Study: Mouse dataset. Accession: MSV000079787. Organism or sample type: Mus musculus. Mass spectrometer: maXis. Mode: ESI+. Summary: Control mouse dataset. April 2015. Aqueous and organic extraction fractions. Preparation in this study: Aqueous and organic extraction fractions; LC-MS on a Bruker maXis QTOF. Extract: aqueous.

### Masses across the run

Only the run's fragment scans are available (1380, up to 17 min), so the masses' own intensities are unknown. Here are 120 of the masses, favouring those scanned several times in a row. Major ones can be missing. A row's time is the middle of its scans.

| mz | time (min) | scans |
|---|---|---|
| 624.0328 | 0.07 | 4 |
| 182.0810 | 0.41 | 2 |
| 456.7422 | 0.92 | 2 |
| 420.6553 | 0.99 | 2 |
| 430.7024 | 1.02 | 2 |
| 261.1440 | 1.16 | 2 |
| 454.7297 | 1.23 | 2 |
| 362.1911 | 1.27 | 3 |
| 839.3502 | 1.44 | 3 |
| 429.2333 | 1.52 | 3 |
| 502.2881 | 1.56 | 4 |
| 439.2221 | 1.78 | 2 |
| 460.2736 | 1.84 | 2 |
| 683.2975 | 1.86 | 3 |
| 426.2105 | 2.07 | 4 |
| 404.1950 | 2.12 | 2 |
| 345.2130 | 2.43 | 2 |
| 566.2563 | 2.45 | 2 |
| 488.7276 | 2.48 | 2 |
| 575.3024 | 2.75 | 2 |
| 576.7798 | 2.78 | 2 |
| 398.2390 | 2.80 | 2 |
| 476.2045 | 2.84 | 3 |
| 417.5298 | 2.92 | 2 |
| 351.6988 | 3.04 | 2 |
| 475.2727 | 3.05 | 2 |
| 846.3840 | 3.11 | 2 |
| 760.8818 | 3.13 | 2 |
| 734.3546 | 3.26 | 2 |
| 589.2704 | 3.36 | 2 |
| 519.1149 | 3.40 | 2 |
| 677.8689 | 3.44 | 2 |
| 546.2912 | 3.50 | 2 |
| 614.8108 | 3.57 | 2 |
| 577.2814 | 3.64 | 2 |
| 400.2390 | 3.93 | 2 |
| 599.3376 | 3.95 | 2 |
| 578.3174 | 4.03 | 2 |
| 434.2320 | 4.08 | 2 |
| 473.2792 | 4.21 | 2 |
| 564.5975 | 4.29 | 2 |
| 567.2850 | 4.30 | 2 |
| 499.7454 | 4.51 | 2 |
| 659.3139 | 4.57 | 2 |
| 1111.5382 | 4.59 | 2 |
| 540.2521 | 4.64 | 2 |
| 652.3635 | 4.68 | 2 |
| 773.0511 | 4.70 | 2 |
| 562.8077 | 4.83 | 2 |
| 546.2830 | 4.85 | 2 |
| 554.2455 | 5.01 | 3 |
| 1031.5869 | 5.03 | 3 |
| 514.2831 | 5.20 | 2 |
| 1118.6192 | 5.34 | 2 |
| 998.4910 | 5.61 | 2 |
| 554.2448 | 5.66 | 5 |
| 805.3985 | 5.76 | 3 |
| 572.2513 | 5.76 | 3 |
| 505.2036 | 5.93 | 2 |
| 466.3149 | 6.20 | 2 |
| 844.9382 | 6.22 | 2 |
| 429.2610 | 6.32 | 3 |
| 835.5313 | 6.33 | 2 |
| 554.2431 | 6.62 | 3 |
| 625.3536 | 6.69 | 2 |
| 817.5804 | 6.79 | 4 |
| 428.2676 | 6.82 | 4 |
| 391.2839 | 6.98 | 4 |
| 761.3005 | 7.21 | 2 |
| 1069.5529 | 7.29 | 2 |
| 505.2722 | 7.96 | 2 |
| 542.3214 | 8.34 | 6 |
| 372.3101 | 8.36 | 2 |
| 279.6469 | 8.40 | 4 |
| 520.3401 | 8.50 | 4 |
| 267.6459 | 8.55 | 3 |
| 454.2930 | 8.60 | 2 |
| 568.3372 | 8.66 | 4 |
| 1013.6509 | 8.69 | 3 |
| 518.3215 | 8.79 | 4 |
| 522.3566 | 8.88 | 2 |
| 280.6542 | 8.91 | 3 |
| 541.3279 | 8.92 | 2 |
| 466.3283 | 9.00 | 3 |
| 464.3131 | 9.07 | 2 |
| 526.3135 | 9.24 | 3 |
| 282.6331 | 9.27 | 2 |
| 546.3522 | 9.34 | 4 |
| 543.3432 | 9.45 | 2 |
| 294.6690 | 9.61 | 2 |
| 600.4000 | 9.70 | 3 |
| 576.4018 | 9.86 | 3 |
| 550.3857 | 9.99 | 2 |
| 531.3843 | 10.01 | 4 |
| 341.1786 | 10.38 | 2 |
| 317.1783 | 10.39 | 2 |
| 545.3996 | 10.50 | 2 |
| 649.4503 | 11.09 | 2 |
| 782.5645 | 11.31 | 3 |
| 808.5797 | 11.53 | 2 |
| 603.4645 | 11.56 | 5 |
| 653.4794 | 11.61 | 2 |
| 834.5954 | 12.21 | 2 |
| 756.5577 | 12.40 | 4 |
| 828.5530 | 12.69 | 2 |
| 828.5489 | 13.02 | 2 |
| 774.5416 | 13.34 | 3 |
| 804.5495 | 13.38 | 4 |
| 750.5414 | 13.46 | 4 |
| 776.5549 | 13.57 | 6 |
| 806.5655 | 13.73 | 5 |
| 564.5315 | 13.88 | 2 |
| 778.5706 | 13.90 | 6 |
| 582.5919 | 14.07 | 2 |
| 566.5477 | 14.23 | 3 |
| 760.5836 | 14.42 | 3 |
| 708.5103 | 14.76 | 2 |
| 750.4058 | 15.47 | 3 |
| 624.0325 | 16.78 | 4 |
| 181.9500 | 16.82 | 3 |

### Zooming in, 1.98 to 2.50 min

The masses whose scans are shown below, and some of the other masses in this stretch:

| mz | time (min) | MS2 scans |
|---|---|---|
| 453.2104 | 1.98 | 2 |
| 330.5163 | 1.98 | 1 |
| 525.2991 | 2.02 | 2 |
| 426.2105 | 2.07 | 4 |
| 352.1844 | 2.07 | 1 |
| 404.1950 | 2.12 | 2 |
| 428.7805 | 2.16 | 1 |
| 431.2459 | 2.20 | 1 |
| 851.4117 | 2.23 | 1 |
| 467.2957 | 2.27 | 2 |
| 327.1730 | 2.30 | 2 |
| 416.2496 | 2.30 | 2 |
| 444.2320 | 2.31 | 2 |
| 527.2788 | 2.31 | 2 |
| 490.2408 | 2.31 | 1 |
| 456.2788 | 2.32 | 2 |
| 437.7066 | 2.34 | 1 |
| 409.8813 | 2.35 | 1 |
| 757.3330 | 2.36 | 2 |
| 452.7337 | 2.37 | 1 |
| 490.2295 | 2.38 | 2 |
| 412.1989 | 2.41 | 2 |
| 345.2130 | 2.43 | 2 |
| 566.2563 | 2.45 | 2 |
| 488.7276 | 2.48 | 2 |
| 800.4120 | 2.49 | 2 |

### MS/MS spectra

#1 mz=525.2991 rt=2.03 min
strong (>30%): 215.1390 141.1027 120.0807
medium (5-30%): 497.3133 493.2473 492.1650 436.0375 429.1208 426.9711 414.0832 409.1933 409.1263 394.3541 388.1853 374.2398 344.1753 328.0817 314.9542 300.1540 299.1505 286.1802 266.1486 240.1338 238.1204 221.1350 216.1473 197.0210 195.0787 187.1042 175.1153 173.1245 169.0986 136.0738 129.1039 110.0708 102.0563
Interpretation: Low-mass fragments fit 102.0563 C4H8NO2+. Candidate ion formulas, none certain: C27H45N2O6S+ 0.09. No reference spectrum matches.

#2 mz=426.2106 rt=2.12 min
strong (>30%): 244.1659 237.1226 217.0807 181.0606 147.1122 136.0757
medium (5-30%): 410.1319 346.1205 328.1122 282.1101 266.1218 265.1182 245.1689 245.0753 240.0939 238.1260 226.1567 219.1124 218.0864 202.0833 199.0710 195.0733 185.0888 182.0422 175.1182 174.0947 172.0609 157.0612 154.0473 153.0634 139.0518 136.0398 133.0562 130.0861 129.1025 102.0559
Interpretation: Low-mass fragments fit 102.0559 C4H8NO2+. No formula scored well. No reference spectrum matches.

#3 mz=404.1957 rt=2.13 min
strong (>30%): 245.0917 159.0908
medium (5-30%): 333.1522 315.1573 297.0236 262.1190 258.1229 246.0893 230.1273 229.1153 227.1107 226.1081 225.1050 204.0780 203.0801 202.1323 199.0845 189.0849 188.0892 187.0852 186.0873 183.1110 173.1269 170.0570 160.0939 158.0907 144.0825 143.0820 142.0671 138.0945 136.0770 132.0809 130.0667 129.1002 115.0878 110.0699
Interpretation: Tentative composition C19H26N5O5+. A better scan would help confirm this. Estimated probability 0.67.
Possible structures for C19H25N5O5 [M+H]+ (probability): CC(N)C(=O)NC(C)C(=O)NC(Cc1c[nH]c2ccccc12)C(=O)NCC(=O)O (in silico) (0.14); not listed (0.86)
Fragment ions: m/z 262.1190 C13H16N3O3+ (C6H10N2O2 lost); m/z 258.1229 C14H16N3O2+ (C5H10N2O3 lost); m/z 245.0917 C13H13N2O3+ (C6H13N3O2 lost); m/z 230.1273 C13H16N3O+ (C6H10N2O4 lost); m/z 202.1323 C12H16N3+; m/z 186.0873 C7H12N3O3+; m/z 170.0570 C6H8N3O3+; m/z 159.0908 C10H11N2+; m/z 143.0820 C6H11N2O2+; m/z 136.0770 C8H10NO+; m/z 132.0809 C9H10N+; m/z 130.0667 C9H8N+; m/z 115.0878 C5H11N2O+; m/z 110.0699 C5H8N3+

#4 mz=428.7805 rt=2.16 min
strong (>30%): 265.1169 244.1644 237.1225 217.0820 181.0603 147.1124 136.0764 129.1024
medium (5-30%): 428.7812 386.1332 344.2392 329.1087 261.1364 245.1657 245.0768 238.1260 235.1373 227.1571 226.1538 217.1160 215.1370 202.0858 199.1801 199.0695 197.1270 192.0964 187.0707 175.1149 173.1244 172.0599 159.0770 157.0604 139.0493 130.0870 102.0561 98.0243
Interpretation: Low-mass fragments fit 102.0561 C4H8NO2+, 98.0243 C4H4NO2+. No formula scored well. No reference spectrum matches.

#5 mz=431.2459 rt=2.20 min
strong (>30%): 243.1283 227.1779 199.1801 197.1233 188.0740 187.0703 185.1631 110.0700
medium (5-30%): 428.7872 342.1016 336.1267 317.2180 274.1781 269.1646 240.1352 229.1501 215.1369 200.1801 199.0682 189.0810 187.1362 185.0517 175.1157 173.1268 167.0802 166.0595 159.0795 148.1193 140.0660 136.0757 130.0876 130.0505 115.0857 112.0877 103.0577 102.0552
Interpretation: Low-mass fragments fit 130.0876 C6H12NO2+, 115.0857 C5H11N2O+, 102.0552 C4H8NO2+. No formula scored well. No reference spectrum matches.

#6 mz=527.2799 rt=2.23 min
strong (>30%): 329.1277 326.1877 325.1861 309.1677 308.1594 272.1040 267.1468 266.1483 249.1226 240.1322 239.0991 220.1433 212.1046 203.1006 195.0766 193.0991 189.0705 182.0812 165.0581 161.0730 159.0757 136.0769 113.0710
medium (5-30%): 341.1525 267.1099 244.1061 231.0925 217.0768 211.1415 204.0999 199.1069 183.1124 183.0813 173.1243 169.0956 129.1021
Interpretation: Low-mass fragments fit 113.0710 C5H9N2O+. No formula scored well. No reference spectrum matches.

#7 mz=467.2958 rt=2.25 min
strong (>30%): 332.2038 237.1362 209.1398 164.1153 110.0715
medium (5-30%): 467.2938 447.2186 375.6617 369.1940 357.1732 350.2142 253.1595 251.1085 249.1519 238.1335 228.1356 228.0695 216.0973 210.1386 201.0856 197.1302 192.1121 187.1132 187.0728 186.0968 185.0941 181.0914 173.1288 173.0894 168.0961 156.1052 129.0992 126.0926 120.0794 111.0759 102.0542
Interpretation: Low-mass fragments fit 126.0926 C7H12NO+, 102.0542 C4H8NO2+. No formula scored well. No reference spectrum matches.

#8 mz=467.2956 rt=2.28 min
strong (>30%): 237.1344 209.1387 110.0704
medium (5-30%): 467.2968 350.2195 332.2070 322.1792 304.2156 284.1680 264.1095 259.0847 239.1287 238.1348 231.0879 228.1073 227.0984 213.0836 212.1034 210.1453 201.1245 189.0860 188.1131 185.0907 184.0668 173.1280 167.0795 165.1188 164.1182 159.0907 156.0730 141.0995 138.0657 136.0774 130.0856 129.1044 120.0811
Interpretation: No formula scored well. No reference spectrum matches.

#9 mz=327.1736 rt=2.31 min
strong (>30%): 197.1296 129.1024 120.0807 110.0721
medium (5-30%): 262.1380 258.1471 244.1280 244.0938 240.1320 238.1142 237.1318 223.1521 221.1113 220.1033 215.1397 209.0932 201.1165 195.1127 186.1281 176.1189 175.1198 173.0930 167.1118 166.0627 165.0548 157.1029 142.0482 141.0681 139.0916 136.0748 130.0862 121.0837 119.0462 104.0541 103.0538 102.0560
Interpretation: Low-mass fragments fit 102.0560 C4H8NO2+. Candidate ion formulas, none certain: C16H27N2O3S+ 0.18. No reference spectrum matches.

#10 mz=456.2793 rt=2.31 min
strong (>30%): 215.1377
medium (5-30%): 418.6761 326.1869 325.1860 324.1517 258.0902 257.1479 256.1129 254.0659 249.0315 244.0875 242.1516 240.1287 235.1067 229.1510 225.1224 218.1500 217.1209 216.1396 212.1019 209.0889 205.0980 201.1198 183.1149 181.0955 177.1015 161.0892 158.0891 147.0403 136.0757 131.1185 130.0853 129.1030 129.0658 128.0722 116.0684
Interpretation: Tentative composition C21H38N5O6+. Estimated probability 0.56.
Possible structures for C21H37N5O6 [M+H]+ (probability): Gln-Leu-Val-Pro, CC(C)CC(NC(=O)C(N)CCC(N)=O)C(=O)NC(C(=O)N1CCCC1C(=O)O)C(C)C (0.40); not listed (0.60)
Fragment ions: m/z 326.1869 C19H24N3O2+; m/z 325.1860 C15H25N4O4+ (C6H13NO2 lost); m/z 254.0659 C11H12NO6+; m/z 244.0875 C16H10N3+; m/z 240.1287 C6H18N5O5+; m/z 235.1067 C12H15N2O3+; m/z 225.1224 C11H17N2O3+; m/z 218.1500 C9H20N3O3+; m/z 212.1019 C9H14N3O3+; m/z 209.0889 C5H13N4O5+; m/z 205.0980 C11H13N2O2+; m/z 177.1015 C10H13N2O+; m/z 147.0403 C4H7N2O4+; m/z 136.0757 C8H10NO+; m/z 131.1185 C6H15N2O+; m/z 130.0853 C6H12NO2+; m/z 129.0658 C5H9N2O2+

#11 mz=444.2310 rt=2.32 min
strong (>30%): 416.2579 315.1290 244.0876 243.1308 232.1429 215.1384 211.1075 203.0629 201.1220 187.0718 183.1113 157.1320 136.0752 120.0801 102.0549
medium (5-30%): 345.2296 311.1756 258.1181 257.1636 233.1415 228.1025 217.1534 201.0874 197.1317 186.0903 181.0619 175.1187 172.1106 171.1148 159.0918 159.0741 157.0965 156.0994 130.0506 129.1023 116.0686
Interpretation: Tentative composition C20H34N3O8+. This spectrum alone may not be enough to confirm it. Estimated probability 0.50.
Fragment ions: m/z 345.2296 C18H33O6+ (C2HN3O2 lost); m/z 311.1756 C19H23N2O2+; m/z 258.1181 C8H20NO8+ (C12H14N2 lost); m/z 244.0876 C16H10N3+; m/z 232.1429 C13H18N3O+; m/z 228.1025 C14H14NO2+; m/z 217.1534 C10H21N2O3+; m/z 215.1384 C10H19N2O3+; m/z 211.1075 C10H15N2O3+; m/z 201.1220 C9H17N2O3+; m/z 201.0874 C8H13N2O4+; m/z 197.1317 C15H17+; m/z 187.0718 C7H11N2O4+; m/z 186.0903 C12H12NO+; m/z 183.1113 C9H15N2O2+; m/z 181.0619 C8H9N2O3+; m/z 172.1106 C12H14N+; m/z 159.0918 C10H11N2+; m/z 157.1320 C8H17N2O+; m/z 157.0965 C7H13N2O2+; m/z 136.0752 C8H10NO+; m/z 130.0506 C5H8NO3+; m/z 102.0549 C4H8NO2+

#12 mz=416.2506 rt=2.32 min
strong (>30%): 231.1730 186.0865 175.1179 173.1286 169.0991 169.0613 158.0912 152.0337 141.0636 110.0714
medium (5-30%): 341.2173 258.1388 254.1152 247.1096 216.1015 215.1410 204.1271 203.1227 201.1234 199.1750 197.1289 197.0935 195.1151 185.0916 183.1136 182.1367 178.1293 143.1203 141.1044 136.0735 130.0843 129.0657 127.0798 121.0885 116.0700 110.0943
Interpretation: Losses from the precursor: C2H5NO2 to 341.2173. Low-mass fragments fit 116.0700 C5H10NO2+. No formula scored well. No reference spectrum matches.

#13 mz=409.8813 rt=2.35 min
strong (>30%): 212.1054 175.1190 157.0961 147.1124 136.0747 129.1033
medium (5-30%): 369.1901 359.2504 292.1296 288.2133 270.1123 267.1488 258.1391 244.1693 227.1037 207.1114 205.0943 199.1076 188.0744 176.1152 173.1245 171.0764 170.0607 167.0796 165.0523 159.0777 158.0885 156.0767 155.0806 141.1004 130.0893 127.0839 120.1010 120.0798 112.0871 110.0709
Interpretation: Low-mass fragments fit 120.1010 C5H14NO2+. No formula scored well. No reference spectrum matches.

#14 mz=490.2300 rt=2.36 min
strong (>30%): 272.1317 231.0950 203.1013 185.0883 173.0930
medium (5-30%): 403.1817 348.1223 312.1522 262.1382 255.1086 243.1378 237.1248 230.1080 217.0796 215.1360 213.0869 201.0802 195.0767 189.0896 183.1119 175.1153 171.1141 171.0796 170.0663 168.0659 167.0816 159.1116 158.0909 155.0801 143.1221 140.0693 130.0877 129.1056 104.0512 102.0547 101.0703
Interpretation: Low-mass fragments fit 130.0877 C6H12NO2+, 102.0547 C4H8NO2+, 101.0703 C4H9N2O+. No formula scored well. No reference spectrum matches.

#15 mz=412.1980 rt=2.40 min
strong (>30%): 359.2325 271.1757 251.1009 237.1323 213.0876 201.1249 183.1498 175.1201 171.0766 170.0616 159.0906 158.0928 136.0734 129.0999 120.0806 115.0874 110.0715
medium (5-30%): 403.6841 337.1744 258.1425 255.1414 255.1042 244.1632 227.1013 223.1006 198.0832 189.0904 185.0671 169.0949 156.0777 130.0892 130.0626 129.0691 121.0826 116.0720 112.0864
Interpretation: Low-mass fragments fit 116.0720 C5H10NO2+, 115.0874 C5H11N2O+. Candidate ion formulas, none certain: C21H26N5O4+ 0.28. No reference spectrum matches.

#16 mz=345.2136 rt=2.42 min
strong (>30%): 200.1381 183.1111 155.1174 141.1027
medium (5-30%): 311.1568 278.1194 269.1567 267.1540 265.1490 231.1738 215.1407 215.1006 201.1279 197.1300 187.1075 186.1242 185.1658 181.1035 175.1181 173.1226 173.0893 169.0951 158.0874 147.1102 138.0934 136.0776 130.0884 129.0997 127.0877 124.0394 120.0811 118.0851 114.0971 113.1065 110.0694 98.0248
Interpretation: Low-mass fragments fit 127.0877 C6H11N2O+, 118.0851 C5H12NO2+, 113.1065 C6H13N2+, 98.0248 C4H4NO2+. No formula scored well. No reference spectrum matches.

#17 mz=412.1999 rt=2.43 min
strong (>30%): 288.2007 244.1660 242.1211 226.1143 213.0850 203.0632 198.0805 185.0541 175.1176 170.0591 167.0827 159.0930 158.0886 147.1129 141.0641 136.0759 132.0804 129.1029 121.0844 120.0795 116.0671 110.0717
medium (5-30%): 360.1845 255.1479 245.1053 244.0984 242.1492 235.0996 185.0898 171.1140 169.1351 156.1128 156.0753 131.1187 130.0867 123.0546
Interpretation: Low-mass fragments fit 169.1351 C9H17N2O+, 121.0844 C5H13O3+. No formula scored well. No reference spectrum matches.

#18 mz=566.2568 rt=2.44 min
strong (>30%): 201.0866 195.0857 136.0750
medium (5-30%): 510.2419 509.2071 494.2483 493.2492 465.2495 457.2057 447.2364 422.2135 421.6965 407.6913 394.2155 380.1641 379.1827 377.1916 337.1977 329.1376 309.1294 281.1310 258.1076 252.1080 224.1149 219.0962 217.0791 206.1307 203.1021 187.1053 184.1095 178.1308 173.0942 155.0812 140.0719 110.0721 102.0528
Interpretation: Tentative composition C24H36N7O9+. Estimated probability 0.58.
Fragment ions: m/z 465.2495 C21H33N6O6+ (C3H3NO3 lost); m/z 178.1308 C5H16N5O2+; m/z 155.0812 C7H11N2O2+; m/z 140.0719 C7H10NO2+; m/z 136.0750 C8H10NO+; m/z 110.0721 C5H8N3+

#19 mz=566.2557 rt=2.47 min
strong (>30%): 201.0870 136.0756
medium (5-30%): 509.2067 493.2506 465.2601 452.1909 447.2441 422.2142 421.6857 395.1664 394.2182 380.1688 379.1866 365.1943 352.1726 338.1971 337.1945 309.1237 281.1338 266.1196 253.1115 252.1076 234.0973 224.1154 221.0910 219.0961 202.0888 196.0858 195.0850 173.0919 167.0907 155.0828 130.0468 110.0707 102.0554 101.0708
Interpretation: Tentative composition C24H36N7O9+. Estimated probability 0.58.
Fragment ions: m/z 379.1866 C19H27N2O6+ (C5H9N5O3 lost); m/z 337.1945 C14H29N2O7+; m/z 309.1237 C18H17N2O3+; m/z 224.1154 C9H14N5O2+; m/z 221.0910 C11H13N2O3+; m/z 196.0858 C12H10N3+; m/z 173.0919 C7H13N2O3+; m/z 167.0907 C6H15O5+; m/z 155.0828 C7H11N2O2+; m/z 136.0756 C8H10NO+; m/z 110.0707 C5H8N3+; m/z 102.0554 C4H8NO2+; m/z 101.0708 C4H9N2O+

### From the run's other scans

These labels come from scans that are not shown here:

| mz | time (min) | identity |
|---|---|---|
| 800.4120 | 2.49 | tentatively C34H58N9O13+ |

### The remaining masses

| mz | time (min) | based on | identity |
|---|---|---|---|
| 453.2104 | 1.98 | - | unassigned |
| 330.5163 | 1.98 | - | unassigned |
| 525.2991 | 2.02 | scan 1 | unassigned |
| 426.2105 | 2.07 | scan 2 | unassigned |
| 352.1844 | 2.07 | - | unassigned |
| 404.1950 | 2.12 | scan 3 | tentatively C19H26N5O5+ |
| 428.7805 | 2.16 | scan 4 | unassigned |
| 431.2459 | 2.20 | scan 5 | unassigned |
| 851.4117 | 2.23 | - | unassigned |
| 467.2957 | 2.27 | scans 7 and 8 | unassigned |
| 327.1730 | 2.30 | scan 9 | unassigned |
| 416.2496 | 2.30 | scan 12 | unassigned |
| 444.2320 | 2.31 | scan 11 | tentatively C20H34N3O8+ |
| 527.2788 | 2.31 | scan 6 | unassigned |
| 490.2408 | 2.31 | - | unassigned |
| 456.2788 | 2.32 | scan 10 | tentatively C21H38N5O6+ |
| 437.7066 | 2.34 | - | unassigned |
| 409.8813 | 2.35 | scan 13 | unassigned |
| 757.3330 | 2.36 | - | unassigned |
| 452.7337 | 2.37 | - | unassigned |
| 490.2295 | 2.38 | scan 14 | unassigned |
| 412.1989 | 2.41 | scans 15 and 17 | unassigned |
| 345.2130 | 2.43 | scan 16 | unassigned |
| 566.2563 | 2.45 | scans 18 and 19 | tentatively C24H36N7O9+ |
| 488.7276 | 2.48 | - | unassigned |